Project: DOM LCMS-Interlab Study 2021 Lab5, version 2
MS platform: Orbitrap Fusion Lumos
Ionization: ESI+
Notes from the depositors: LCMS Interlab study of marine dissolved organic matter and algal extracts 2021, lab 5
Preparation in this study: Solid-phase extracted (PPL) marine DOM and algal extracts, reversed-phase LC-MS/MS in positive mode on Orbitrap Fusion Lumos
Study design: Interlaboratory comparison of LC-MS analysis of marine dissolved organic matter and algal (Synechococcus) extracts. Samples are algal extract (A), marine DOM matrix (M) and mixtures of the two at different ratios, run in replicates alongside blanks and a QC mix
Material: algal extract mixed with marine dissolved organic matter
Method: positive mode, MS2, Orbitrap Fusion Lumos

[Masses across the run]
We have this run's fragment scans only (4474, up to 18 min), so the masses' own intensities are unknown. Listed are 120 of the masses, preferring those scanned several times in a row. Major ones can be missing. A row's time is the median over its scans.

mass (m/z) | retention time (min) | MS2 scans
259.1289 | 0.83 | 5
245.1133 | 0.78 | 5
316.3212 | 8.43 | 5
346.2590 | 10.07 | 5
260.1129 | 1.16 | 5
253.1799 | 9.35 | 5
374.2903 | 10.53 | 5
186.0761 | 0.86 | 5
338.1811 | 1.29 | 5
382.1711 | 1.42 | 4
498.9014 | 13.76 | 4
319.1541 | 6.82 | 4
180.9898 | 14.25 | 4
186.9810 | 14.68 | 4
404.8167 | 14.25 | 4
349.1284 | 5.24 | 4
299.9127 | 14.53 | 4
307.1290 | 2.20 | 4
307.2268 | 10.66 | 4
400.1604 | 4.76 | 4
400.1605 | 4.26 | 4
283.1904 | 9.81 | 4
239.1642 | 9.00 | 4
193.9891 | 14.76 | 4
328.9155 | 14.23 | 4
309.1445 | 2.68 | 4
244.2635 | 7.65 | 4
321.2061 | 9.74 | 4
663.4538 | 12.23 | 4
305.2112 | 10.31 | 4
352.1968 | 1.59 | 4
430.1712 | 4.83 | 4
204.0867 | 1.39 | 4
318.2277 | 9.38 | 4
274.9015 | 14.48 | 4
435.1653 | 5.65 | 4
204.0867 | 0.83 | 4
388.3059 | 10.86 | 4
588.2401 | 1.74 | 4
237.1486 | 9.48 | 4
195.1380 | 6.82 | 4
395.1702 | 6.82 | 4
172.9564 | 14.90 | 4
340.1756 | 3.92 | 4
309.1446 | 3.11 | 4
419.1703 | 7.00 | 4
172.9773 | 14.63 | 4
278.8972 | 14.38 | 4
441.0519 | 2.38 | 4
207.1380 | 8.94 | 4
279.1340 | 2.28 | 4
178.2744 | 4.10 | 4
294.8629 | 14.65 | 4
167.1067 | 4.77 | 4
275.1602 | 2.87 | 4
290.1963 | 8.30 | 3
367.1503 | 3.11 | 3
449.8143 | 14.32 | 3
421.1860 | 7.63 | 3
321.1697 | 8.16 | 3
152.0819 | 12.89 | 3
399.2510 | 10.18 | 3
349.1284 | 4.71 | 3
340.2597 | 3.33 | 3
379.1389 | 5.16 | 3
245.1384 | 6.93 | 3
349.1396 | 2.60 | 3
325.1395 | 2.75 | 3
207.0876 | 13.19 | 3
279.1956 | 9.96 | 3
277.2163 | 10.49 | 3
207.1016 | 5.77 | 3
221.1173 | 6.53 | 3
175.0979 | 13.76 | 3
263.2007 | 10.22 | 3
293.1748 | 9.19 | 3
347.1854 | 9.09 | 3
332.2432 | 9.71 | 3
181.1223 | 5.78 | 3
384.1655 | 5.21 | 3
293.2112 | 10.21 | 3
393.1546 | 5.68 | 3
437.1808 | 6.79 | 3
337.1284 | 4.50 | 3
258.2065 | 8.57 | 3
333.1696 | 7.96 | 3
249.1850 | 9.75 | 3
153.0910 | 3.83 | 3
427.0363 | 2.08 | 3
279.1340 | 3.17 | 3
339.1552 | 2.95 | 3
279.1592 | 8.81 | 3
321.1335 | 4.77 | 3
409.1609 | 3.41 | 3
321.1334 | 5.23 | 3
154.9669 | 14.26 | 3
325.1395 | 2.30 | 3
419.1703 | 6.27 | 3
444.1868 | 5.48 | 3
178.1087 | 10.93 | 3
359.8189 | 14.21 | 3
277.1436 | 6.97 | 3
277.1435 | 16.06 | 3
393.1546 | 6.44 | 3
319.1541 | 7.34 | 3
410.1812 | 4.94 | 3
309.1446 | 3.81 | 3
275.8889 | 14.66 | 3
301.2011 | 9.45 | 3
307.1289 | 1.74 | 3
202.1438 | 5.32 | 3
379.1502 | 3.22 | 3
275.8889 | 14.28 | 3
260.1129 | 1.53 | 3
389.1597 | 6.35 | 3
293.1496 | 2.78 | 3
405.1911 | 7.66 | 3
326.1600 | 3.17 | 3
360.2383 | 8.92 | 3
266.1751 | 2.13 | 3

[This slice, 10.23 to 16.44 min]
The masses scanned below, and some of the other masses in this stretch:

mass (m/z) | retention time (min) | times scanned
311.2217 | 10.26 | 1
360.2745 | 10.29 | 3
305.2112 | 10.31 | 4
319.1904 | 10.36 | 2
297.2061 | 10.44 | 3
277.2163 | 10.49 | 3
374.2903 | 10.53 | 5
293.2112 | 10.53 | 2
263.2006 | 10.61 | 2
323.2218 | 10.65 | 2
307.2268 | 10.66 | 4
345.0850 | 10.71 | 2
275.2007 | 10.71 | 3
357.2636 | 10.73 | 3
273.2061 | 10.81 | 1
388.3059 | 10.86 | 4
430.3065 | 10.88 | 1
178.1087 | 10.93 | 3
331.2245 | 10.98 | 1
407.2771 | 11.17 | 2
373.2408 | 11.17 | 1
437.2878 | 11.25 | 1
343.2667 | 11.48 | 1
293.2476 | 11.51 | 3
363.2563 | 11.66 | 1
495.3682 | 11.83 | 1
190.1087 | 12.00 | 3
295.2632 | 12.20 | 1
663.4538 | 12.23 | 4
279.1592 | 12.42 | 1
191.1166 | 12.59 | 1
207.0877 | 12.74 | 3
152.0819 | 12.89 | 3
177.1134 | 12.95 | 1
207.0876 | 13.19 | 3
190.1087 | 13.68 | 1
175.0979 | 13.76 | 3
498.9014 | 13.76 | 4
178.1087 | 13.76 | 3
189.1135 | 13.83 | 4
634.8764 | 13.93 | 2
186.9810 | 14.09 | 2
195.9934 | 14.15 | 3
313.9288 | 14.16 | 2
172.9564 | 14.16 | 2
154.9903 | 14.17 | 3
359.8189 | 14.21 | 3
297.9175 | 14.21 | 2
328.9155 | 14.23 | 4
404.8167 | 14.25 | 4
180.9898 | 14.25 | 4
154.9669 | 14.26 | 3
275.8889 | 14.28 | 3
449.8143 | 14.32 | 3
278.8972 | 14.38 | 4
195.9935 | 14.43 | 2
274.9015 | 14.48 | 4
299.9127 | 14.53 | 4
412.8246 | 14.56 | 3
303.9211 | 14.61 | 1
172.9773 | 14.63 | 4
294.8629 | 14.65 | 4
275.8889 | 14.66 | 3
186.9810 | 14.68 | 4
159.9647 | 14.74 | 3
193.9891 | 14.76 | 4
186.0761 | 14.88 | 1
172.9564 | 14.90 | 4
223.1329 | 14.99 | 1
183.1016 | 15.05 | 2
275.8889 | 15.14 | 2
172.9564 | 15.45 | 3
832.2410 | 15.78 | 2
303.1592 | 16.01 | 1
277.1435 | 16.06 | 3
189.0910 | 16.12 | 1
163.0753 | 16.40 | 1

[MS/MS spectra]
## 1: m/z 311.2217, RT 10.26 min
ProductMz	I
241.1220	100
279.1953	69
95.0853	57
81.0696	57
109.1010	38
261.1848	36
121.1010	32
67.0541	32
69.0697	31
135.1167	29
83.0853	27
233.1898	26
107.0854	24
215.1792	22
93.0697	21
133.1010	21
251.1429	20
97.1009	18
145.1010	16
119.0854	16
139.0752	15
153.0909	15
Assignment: Ion formula C18H31O4+; adduct and structure open. Confidence 1.00.
Fragment ions:
- m/z 67.0541 C5H7+
- m/z 69.0697 C5H9+
- m/z 81.0696 C6H9+
- m/z 83.0853 C6H11+
- m/z 93.0697 C7H9+
- m/z 95.0853 C7H11+
- m/z 97.1009 C7H13+
- m/z 107.0854 C8H11+
- m/z 109.1010 C8H13+
- m/z 119.0854 C9H11+
- m/z 121.1010 C9H13+
- m/z 133.1010 C10H13+
- m/z 135.1167 C10H15+
- m/z 139.0752 C8H11O2+
- m/z 145.1010 C11H13+
- m/z 153.0909 C9H13O2+
- m/z 215.1792 C16H23+
- m/z 233.1898 C16H25O+ (C2H6O3 lost)
- m/z 261.1848 C17H25O2+
- m/z 279.1953 C17H27O3+ (CH4O lost)

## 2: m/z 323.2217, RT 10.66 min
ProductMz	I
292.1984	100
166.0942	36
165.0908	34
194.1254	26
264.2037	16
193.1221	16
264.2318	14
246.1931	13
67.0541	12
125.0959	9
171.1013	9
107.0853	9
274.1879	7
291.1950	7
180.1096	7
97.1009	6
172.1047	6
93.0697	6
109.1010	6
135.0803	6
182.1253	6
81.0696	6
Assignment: Ion formula C19H31O4+; adduct and structure open. A better scan would help confirm this. Some main peaks are unassigned, so the spectrum may be mixed.

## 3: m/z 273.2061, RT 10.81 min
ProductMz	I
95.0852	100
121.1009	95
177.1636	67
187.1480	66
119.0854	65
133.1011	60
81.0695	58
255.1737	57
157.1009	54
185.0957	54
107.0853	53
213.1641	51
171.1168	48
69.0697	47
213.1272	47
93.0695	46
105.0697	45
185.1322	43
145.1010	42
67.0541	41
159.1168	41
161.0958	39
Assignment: Ion C15H29O4+, likely [M+H]+ of C15H28O4; structure open. Confidence 0.81.
Fragment ions:
- m/z 67.0541 C5H7+
- m/z 69.0697 C5H9+
- m/z 81.0695 C6H9+
- m/z 93.0695 C7H9+
- m/z 95.0852 C7H11+
- m/z 105.0697 C8H9+
- m/z 107.0853 C8H11+
- m/z 119.0854 C9H11+
- m/z 121.1009 C9H13+
- m/z 133.1011 C10H13+
- m/z 145.1010 C11H13+
- m/z 157.1009 C12H13+
- m/z 159.1168 C12H15+
- m/z 171.1168 C13H15+
- m/z 177.1636 C13H21+
- m/z 185.1322 C14H17+
- m/z 187.1480 C14H19+

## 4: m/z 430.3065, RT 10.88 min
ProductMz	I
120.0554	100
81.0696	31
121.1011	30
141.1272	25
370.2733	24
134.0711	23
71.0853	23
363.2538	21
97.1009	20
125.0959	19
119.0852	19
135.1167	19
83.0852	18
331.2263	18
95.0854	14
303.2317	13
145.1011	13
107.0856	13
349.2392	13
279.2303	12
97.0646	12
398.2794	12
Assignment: Tentative composition C25H40N3O3+. Confidence 0.70.
Fragment ions:
- m/z 71.0853 C5H11+
- m/z 81.0696 C6H9+
- m/z 83.0852 C6H11+
- m/z 95.0854 C7H11+
- m/z 97.0646 C6H9O+
- m/z 97.1009 C7H13+
- m/z 107.0856 C8H11+
- m/z 119.0852 C9H11+
- m/z 120.0554 C6H6N3+
- m/z 121.1011 C9H13+
- m/z 125.0959 C8H13O+
- m/z 134.0711 C7H8N3+
- m/z 135.1167 C10H15+
- m/z 141.1272 C9H17O+
- m/z 145.1011 C11H13+
- m/z 279.2303 C16H29N3O+•
- m/z 303.2317 C20H31O2+
- m/z 331.2263 C21H31O3+ (C4H9N3 lost)
- m/z 349.2392 C24H31NO+•
- m/z 370.2733 C24H36NO2+ (CH4N2O lost)
- m/z 398.2794 C24H36N3O2+ (CH4O lost)

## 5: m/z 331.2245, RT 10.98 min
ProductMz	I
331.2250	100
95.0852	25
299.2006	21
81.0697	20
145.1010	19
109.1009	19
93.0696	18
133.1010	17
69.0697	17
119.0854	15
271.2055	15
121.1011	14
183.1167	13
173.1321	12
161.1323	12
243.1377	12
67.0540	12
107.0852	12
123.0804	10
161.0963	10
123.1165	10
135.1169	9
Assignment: Tentatively the lipid FA 18:3;O methyl ester (C19H32O3, [M+Na]+). Another ion of the same compound would help confirm this. Confidence 0.53.
Fragment ions:
- m/z 67.0540 C5H7+
- m/z 69.0697 C5H9+
- m/z 81.0697 C6H9+
- m/z 93.0696 C7H9+
- m/z 95.0852 C7H11+
- m/z 107.0852 C8H11+
- m/z 109.1009 C8H13+
- m/z 119.0854 C9H11+
- m/z 121.1011 C9H13+
- m/z 123.0804 C8H11O+
- m/z 123.1165 C9H15+
- m/z 133.1010 C10H13+
- m/z 135.1169 C10H15+
- m/z 145.1010 C11H13+
- m/z 161.0963 C11H13O+
- m/z 161.1323 C12H17+
- m/z 173.1321 C13H17+
- m/z 271.2055 C19H27O+
- m/z 331.2250 C19H32NaO3+ precursor

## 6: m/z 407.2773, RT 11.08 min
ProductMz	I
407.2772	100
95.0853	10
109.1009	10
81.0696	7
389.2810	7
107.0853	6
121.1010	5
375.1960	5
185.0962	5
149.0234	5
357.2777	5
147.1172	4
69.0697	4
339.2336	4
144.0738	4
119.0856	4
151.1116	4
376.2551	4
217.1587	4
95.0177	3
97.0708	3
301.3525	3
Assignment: Tentative composition C22H40NaO5+. Another ion of the same compound would help confirm this. Confidence 0.74.
Fragment ions:
- m/z 69.0697 C5H9+
- m/z 81.0696 C6H9+
- m/z 95.0853 C7H11+
- m/z 107.0853 C8H11+
- m/z 109.1009 C8H13+
- m/z 119.0856 C9H11+
- m/z 121.1010 C9H13+
- m/z 147.1172 C11H15+
- m/z 151.1116 C10H15O+
- m/z 185.0962 C13H13O+
- m/z 217.1587 C15H21O+
- m/z 407.2772 C22H40NaO5+ precursor

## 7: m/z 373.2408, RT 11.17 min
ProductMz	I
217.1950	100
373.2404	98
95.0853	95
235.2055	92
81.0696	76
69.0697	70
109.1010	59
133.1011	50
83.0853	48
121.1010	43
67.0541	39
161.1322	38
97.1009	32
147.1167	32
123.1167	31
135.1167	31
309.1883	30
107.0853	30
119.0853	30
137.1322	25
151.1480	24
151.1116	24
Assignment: Ranked ion formulas (unconfirmed): C20H37O4S+, score 0.61. The first would be C20H36O4S as [M+H]+. If C20H37O4S+: assigned ions: 309.1883 C18H29O2S+, 235.2055 C16H27O+, 217.1950 C16H25+, 161.1322 C12H17+, 151.1480 C11H19+, 151.1116 C10H15O+, 147.1167 C11H15+, 137.1322 C10H17+, 135.1167 C10H15+, 133.1011 C10H13+, 123.1167 C9H15+, 121.1010 C9H13+, 119.0853 C9H11+, 109.1010 C8H13+, 107.0853 C8H11+, 97.1009 C7H13+, 95.0853 C7H11+, 83.0853 C6H11+, 81.0696 C6H9+, 69.0697 C5H9+, 67.0541 C5H7+. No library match.

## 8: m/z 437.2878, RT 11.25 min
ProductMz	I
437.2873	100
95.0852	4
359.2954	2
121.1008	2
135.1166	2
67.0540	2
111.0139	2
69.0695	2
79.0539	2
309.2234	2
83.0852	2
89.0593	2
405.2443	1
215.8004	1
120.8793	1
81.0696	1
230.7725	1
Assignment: Ion C23H42NaO6+, likely [M+Na]+ of C23H42O6; structure open. Another ion of the same compound would help confirm this. Confidence 0.73.
Fragment ions:
- m/z 67.0540 C5H7+
- m/z 69.0695 C5H9+
- m/z 79.0539 C6H7+
- m/z 81.0696 C6H9+
- m/z 83.0852 C6H11+
- m/z 95.0852 C7H11+
- m/z 121.1008 C9H13+
- m/z 135.1166 C10H15+
- m/z 437.2873 C23H42NaO6+ precursor

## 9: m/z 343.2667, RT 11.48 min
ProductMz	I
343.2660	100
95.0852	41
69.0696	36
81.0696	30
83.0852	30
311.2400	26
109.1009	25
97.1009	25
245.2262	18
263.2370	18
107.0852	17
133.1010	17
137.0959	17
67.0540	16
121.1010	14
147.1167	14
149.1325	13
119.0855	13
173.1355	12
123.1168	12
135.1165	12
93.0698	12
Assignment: Tentative composition C20H39O2S+. Confidence 0.56.
Fragment ions:
- m/z 67.0540 C5H7+
- m/z 69.0696 C5H9+
- m/z 81.0696 C6H9+
- m/z 83.0852 C6H11+
- m/z 93.0698 C7H9+
- m/z 95.0852 C7H11+
- m/z 97.1009 C7H13+
- m/z 107.0852 C8H11+
- m/z 109.1009 C8H13+
- m/z 119.0855 C9H11+
- m/z 121.1010 C9H13+
- m/z 123.1168 C9H15+
- m/z 133.1010 C10H13+
- m/z 135.1165 C10H15+
- m/z 137.0959 C9H13O+
- m/z 147.1167 C11H15+
- m/z 149.1325 C11H17+
- m/z 173.1355 C10H21S+
- m/z 245.2262 C18H29+
- m/z 263.2370 C18H31O+
- m/z 311.2400 C19H35OS+ (CH4O lost)
- m/z 343.2660 C20H39O2S+ precursor

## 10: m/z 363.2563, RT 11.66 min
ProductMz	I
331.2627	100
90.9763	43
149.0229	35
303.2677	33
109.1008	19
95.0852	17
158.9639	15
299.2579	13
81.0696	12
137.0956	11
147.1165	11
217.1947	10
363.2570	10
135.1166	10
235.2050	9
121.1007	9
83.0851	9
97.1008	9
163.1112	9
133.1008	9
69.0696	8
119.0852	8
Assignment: Low-mass fragments fit 163.1112 C11H15O+, 147.1165 C11H15+, 137.0956 C9H13O+, 135.1166 C10H15+, 133.1008 C10H13+, 121.1007 C9H13+, 119.0852 C9H11+, 109.1008 C8H13+, 97.1008 C7H13+, 95.0852 C7H11+, 83.0851 C6H11+, 81.0696 C6H9+, 69.0696 C5H9+. No confident formula. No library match.

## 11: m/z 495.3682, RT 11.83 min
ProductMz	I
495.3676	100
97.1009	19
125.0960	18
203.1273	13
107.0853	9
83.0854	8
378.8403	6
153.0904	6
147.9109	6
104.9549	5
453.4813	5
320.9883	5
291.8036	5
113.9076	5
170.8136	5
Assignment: Tentative composition C29H51O6+. A better scan would help confirm this. Confidence 0.74.
Fragment ions:
- m/z 83.0854 C6H11+
- m/z 97.1009 C7H13+
- m/z 107.0853 C8H11+
- m/z 125.0960 C8H13O+
- m/z 153.0904 C9H13O2+
- m/z 203.1273 C10H19O4+
- m/z 495.3676 C29H51O6+ precursor

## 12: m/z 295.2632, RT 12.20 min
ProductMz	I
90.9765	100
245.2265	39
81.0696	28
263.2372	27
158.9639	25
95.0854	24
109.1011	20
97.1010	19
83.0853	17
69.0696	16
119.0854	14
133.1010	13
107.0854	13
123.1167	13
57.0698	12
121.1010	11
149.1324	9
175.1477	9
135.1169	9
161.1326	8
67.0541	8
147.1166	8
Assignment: Ion formula C19H35O2+; adduct and structure open. Confidence 1.00.
Fragment ions:
- m/z 57.0698 C4H9+
- m/z 67.0541 C5H7+
- m/z 69.0696 C5H9+
- m/z 81.0696 C6H9+
- m/z 83.0853 C6H11+
- m/z 95.0854 C7H11+
- m/z 97.1010 C7H13+
- m/z 107.0854 C8H11+
- m/z 109.1011 C8H13+
- m/z 119.0854 C9H11+
- m/z 121.1010 C9H13+
- m/z 123.1167 C9H15+
- m/z 133.1010 C10H13+
- m/z 135.1169 C10H15+
- m/z 147.1166 C11H15+
- m/z 149.1324 C11H17+
- m/z 161.1326 C12H17+
- m/z 245.2265 C18H29+
- m/z 263.2372 C18H31O+ (CH4O lost)

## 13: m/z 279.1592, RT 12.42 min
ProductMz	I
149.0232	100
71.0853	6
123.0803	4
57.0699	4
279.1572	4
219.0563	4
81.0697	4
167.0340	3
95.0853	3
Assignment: Likely Dibutyl phthalate, CCCCOC(=O)c1ccccc1C(=O)OCCCC or a close isomer (C16H22O4, [M+H]+). Confidence 0.79.
Fragment ions:
- m/z 57.0699 C4H9+
- m/z 71.0853 C5H11+
- m/z 123.0803 C8H11O+
- m/z 149.0232 C8H5O3+
- m/z 279.1572 C16H23O4+ precursor

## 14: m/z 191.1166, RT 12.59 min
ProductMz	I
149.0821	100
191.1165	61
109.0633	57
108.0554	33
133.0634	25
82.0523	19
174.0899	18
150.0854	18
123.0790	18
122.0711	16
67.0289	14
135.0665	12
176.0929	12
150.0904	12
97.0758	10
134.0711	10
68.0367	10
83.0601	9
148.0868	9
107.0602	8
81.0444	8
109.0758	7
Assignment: Precursor loses NH3 to 174.0899. Low-mass fragments fit 149.0821 C7H9N4+, 148.0868 C8H10N3+, 135.0665 C6H7N4+, 134.0711 C7H8N3+, 122.0711 C6H8N3+, 109.0758 C6H9N2+, 107.0602 C6H7N2+, 97.0758 C5H9N2+, 83.0601 C4H7N2+, 81.0444 C4H5N2+, 67.0289 C3H3N2+. No confident formula. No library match.

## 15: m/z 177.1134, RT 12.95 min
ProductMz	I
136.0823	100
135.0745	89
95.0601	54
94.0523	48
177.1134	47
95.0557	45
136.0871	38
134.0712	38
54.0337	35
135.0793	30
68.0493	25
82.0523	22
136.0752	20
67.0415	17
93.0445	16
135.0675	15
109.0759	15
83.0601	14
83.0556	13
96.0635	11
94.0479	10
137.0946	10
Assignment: Tentative composition C9H13N4+. Confidence 0.82.
Fragment ions:
- m/z 54.0337 C3H4N+
- m/z 68.0493 C4H6N+
- m/z 83.0601 C4H7N2+ (C5H6N2 lost)
- m/z 93.0445 C5H5N2+ (C4H8N2 lost)
- m/z 94.0523 C5H6N2+•
- m/z 95.0601 C5H7N2+ (C4H6N2 lost)
- m/z 109.0759 C6H9N2+ (C3H4N2 lost)
- m/z 134.0712 C7H8N3+ (C2H5N lost)
- m/z 135.0793 C7H9N3+•
- m/z 136.0871 C7H10N3+ (C2H3N lost)
- m/z 177.1134 C9H13N4+ precursor

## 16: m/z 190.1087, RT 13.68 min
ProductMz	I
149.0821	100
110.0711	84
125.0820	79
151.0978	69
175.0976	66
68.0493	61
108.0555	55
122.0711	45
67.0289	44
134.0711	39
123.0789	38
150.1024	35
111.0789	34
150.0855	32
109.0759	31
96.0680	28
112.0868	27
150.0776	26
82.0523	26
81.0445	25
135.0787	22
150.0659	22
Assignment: Ion formula C9H12N5+; adduct and structure open. A better scan would help confirm this. Confidence 0.97.
Fragment ions:
- m/z 67.0289 C3H3N2+
- m/z 68.0493 C4H6N+
- m/z 81.0445 C4H5N2+
- m/z 108.0555 C5H6N3+ (C4H6N2 lost)
- m/z 109.0759 C6H9N2+ (C3H3N3 lost)
- m/z 110.0711 C5H8N3+ (C4H4N2 lost)
- m/z 112.0868 C5H10N3+ (C4H2N2 lost)
- m/z 122.0711 C6H8N3+ (C3H4N2 lost)
- m/z 123.0789 C6H9N3+•
- m/z 125.0820 C5H9N4+ (C4H3N lost)
- m/z 134.0711 C7H8N3+ (C2H4N2 lost)
- m/z 135.0787 C7H9N3+•
- m/z 149.0821 C7H9N4+ (C2H3N lost)
- m/z 150.0776 C6H8N5+ (C3H4 lost)
- m/z 150.1024 C8H12N3+ (CN2 lost)
- m/z 151.0978 C7H11N4+ (C2HN lost)

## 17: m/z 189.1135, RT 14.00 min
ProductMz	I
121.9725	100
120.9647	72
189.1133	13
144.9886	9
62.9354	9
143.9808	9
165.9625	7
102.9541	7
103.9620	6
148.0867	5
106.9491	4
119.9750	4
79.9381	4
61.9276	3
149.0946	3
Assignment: Ion formula C10H13N4+; adduct and structure open. A better scan would help confirm this. Some main peaks are unassigned, so the spectrum may be mixed.

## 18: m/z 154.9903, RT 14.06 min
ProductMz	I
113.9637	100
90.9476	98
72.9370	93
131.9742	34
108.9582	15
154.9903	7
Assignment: Reads as inorganic or metal-containing ion. Confidence 0.80.

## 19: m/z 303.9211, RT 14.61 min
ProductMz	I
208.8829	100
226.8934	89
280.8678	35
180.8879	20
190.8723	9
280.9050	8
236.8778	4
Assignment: Reads as inorganic or metal-containing ion. Confidence 0.80.

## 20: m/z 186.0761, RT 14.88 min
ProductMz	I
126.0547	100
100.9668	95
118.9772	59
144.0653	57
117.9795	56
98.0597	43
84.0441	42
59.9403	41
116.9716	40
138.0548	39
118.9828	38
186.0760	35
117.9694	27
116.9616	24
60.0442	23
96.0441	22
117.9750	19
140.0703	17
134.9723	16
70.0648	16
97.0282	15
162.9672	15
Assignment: Ion formula C8H12NO4+; adduct and structure open.

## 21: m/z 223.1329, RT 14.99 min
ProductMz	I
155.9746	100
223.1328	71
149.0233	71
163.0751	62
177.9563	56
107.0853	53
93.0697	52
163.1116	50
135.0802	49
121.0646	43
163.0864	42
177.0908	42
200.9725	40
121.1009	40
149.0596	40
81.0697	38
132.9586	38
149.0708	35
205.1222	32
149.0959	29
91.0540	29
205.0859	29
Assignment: Ion formula C13H19O3+; adduct and structure open. Confidence 0.99.
Fragment ions:
- m/z 81.0697 C6H9+
- m/z 91.0540 C7H7+
- m/z 93.0697 C7H9+
- m/z 107.0853 C8H11+
- m/z 121.0646 C8H9O+
- m/z 121.1009 C9H13+
- m/z 135.0802 C9H11O+ (C4H8O2 lost)
- m/z 149.0596 C9H9O2+ (C4H10O lost)
- m/z 149.0959 C10H13O+ (C3H6O2 lost)
- m/z 163.0751 C10H11O2+ (C3H8O lost)
- m/z 163.1116 C11H15O+ (C2H4O2 lost)
- m/z 177.0908 C11H13O2+ (C2H6O lost)
- m/z 205.1222 C13H17O2+ (H2O lost)
- m/z 223.1328 C13H19O3+ precursor

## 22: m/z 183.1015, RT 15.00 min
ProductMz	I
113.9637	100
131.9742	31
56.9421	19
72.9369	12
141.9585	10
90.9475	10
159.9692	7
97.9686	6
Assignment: Reads as inorganic or metal-containing ion. Confidence 0.80.

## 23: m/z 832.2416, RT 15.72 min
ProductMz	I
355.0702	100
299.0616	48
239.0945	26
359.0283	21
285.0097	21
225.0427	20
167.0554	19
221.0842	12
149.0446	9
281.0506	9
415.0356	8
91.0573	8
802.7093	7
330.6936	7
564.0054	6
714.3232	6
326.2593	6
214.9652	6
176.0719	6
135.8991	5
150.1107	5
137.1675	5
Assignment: Reads as siloxane background ion. Confidence 0.95.

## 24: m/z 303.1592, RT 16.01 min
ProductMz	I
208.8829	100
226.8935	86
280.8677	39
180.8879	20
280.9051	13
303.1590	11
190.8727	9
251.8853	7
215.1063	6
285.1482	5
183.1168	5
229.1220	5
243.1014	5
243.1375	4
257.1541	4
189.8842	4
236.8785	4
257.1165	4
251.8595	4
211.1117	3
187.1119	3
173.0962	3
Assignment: Tentative composition C18H23O4+. The call may need more than this one scan. Some main peaks are unassigned, so the spectrum may be mixed.

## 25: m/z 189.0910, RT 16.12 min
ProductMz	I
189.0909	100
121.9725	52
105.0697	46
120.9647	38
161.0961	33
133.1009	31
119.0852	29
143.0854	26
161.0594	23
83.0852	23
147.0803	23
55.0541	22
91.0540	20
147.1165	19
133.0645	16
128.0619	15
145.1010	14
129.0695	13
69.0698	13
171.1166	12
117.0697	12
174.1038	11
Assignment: Ion formula C12H13O2+; adduct and structure open. Confidence 1.00.
Fragment ions:
- m/z 55.0541 C4H7+
- m/z 69.0698 C5H9+
- m/z 91.0540 C7H7+ (C5H6O2 lost)
- m/z 105.0697 C8H9+ (C4H4O2 lost)
- m/z 117.0697 C9H9+ (C3H4O2 lost)
- m/z 119.0852 C9H11+ (C3H2O2 lost)
- m/z 128.0619 C10H8+•
- m/z 129.0695 C10H9+ (C2H4O2 lost)
- m/z 133.0645 C9H9O+ (C3H4O lost)
- m/z 133.1009 C10H13+ (C2O2 lost)
- m/z 143.0854 C11H11+ (CH2O2 lost)
- m/z 145.1010 C11H13+ (CO2 lost)
- m/z 147.0803 C10H11O+ (C2H2O lost)
- m/z 161.0594 C10H9O2+ (C2H4 lost)
- m/z 161.0961 C11H13O+ (CO lost)
- m/z 189.0909 C12H13O2+ precursor

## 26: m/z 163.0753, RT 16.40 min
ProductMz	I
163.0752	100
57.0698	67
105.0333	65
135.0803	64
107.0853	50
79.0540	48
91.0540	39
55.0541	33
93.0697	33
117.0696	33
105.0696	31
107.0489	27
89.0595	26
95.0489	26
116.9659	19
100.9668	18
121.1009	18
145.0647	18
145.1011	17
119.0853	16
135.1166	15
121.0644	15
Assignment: Ion formula C10H11O2+; adduct and structure open. Confidence 1.00.
Fragment ions:
- m/z 55.0541 C4H7+
- m/z 79.0540 C6H7+ (C4H4O2 lost)
- m/z 91.0540 C7H7+ (C3H4O2 lost)
- m/z 93.0697 C7H9+ (C3H2O2 lost)
- m/z 95.0489 C6H7O+ (C4H4O lost)
- m/z 105.0333 C7H5O+ (C3H6O lost)
- m/z 105.0696 C8H9+ (C2H2O2 lost)
- m/z 107.0489 C7H7O+ (C3H4O lost)
- m/z 107.0853 C8H11+ (C2O2 lost)
- m/z 117.0696 C9H9+ (CH2O2 lost)
- m/z 119.0853 C9H11+ (CO2 lost)
- m/z 121.0644 C8H9O+ (C2H2O lost)
- m/z 135.0803 C9H11O+ (CO lost)
- m/z 145.0647 C10H9O+ (H2O lost)
- m/z 163.0752 C10H11O2+ precursor

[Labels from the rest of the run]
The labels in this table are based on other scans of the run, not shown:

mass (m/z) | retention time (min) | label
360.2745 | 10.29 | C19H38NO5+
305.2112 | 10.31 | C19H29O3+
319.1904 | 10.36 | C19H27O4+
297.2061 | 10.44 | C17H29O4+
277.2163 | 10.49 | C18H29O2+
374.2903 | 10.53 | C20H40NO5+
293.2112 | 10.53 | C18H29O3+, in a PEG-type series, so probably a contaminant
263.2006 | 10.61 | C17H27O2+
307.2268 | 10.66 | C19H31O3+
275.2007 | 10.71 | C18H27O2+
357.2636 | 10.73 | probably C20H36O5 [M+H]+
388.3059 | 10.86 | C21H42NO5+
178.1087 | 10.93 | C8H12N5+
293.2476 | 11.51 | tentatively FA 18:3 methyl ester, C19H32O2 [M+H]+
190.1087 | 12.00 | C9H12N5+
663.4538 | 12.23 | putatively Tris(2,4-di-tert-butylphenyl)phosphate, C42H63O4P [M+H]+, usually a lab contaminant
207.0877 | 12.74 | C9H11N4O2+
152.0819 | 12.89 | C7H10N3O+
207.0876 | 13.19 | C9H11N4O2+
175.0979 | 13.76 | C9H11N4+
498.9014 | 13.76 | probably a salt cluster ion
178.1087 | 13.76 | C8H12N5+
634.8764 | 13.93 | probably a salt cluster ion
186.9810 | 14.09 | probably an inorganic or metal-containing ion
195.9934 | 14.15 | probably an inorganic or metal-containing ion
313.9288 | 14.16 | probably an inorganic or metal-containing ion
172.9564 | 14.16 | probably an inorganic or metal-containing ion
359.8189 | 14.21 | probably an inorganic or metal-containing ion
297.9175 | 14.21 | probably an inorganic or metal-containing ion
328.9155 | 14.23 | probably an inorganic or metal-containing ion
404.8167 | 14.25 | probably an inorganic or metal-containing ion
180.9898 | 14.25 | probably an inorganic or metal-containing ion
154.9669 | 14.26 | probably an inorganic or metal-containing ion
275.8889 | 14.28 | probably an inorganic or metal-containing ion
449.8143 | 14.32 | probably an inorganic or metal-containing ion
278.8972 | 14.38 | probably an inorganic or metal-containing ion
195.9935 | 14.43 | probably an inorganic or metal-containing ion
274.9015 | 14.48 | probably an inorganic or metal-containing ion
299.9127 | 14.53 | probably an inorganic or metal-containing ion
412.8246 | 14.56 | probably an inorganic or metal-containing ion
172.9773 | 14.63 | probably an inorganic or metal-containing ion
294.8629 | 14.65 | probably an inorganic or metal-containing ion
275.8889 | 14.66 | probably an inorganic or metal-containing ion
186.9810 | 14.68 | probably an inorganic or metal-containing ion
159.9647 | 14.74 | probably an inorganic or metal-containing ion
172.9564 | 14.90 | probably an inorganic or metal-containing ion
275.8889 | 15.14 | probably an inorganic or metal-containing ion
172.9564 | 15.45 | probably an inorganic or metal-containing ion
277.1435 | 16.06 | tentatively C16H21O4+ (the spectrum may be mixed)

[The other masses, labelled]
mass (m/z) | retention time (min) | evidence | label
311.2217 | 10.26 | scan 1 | C18H31O4+
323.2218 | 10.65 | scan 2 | probably C19H31O4+ (the spectrum may be mixed)
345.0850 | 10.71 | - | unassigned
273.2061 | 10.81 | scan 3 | probably C15H28O4 [M+H]+
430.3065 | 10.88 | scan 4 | tentatively C25H40N3O3+
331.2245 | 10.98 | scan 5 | tentatively FA 18:3;O methyl ester, C19H32O3 [M+Na]+
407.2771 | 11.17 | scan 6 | tentatively C22H40NaO5+
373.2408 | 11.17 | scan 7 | unassigned
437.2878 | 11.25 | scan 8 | probably C23H42O6 [M+Na]+
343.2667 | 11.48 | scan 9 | tentatively C20H39O2S+
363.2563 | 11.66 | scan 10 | unassigned
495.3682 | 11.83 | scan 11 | tentatively C29H51O6+
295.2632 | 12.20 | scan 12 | C19H35O2+
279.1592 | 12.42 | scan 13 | likely Dibutyl phthalate or an isomer, C16H22O4 [M+H]+, usually a lab contaminant
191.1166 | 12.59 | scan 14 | unassigned
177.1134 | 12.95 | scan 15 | tentatively C9H13N4+
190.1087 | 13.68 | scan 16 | probably C9H12N5+
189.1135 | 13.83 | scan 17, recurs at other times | probably C10H13N4+ (the spectrum may be mixed) (perhaps background, or a peak's tail)
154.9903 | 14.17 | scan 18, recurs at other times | probably an inorganic or metal-containing ion (perhaps background, or a peak's tail)
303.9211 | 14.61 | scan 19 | probably an inorganic or metal-containing ion
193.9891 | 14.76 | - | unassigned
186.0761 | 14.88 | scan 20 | probably C8H12NO4+
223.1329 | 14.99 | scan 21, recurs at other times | C13H19O3+ (perhaps background, or a peak's tail)
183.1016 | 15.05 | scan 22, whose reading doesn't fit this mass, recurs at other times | unassigned (perhaps background, or a peak's tail)
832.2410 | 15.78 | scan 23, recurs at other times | probably a siloxane background ion (perhaps background, or a peak's tail)
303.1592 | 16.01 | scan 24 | tentatively C18H23O4+ (the spectrum may be mixed)
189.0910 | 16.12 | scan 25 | C12H13O2+
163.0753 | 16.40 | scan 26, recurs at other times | C10H11O2+ (perhaps background, or a peak's tail)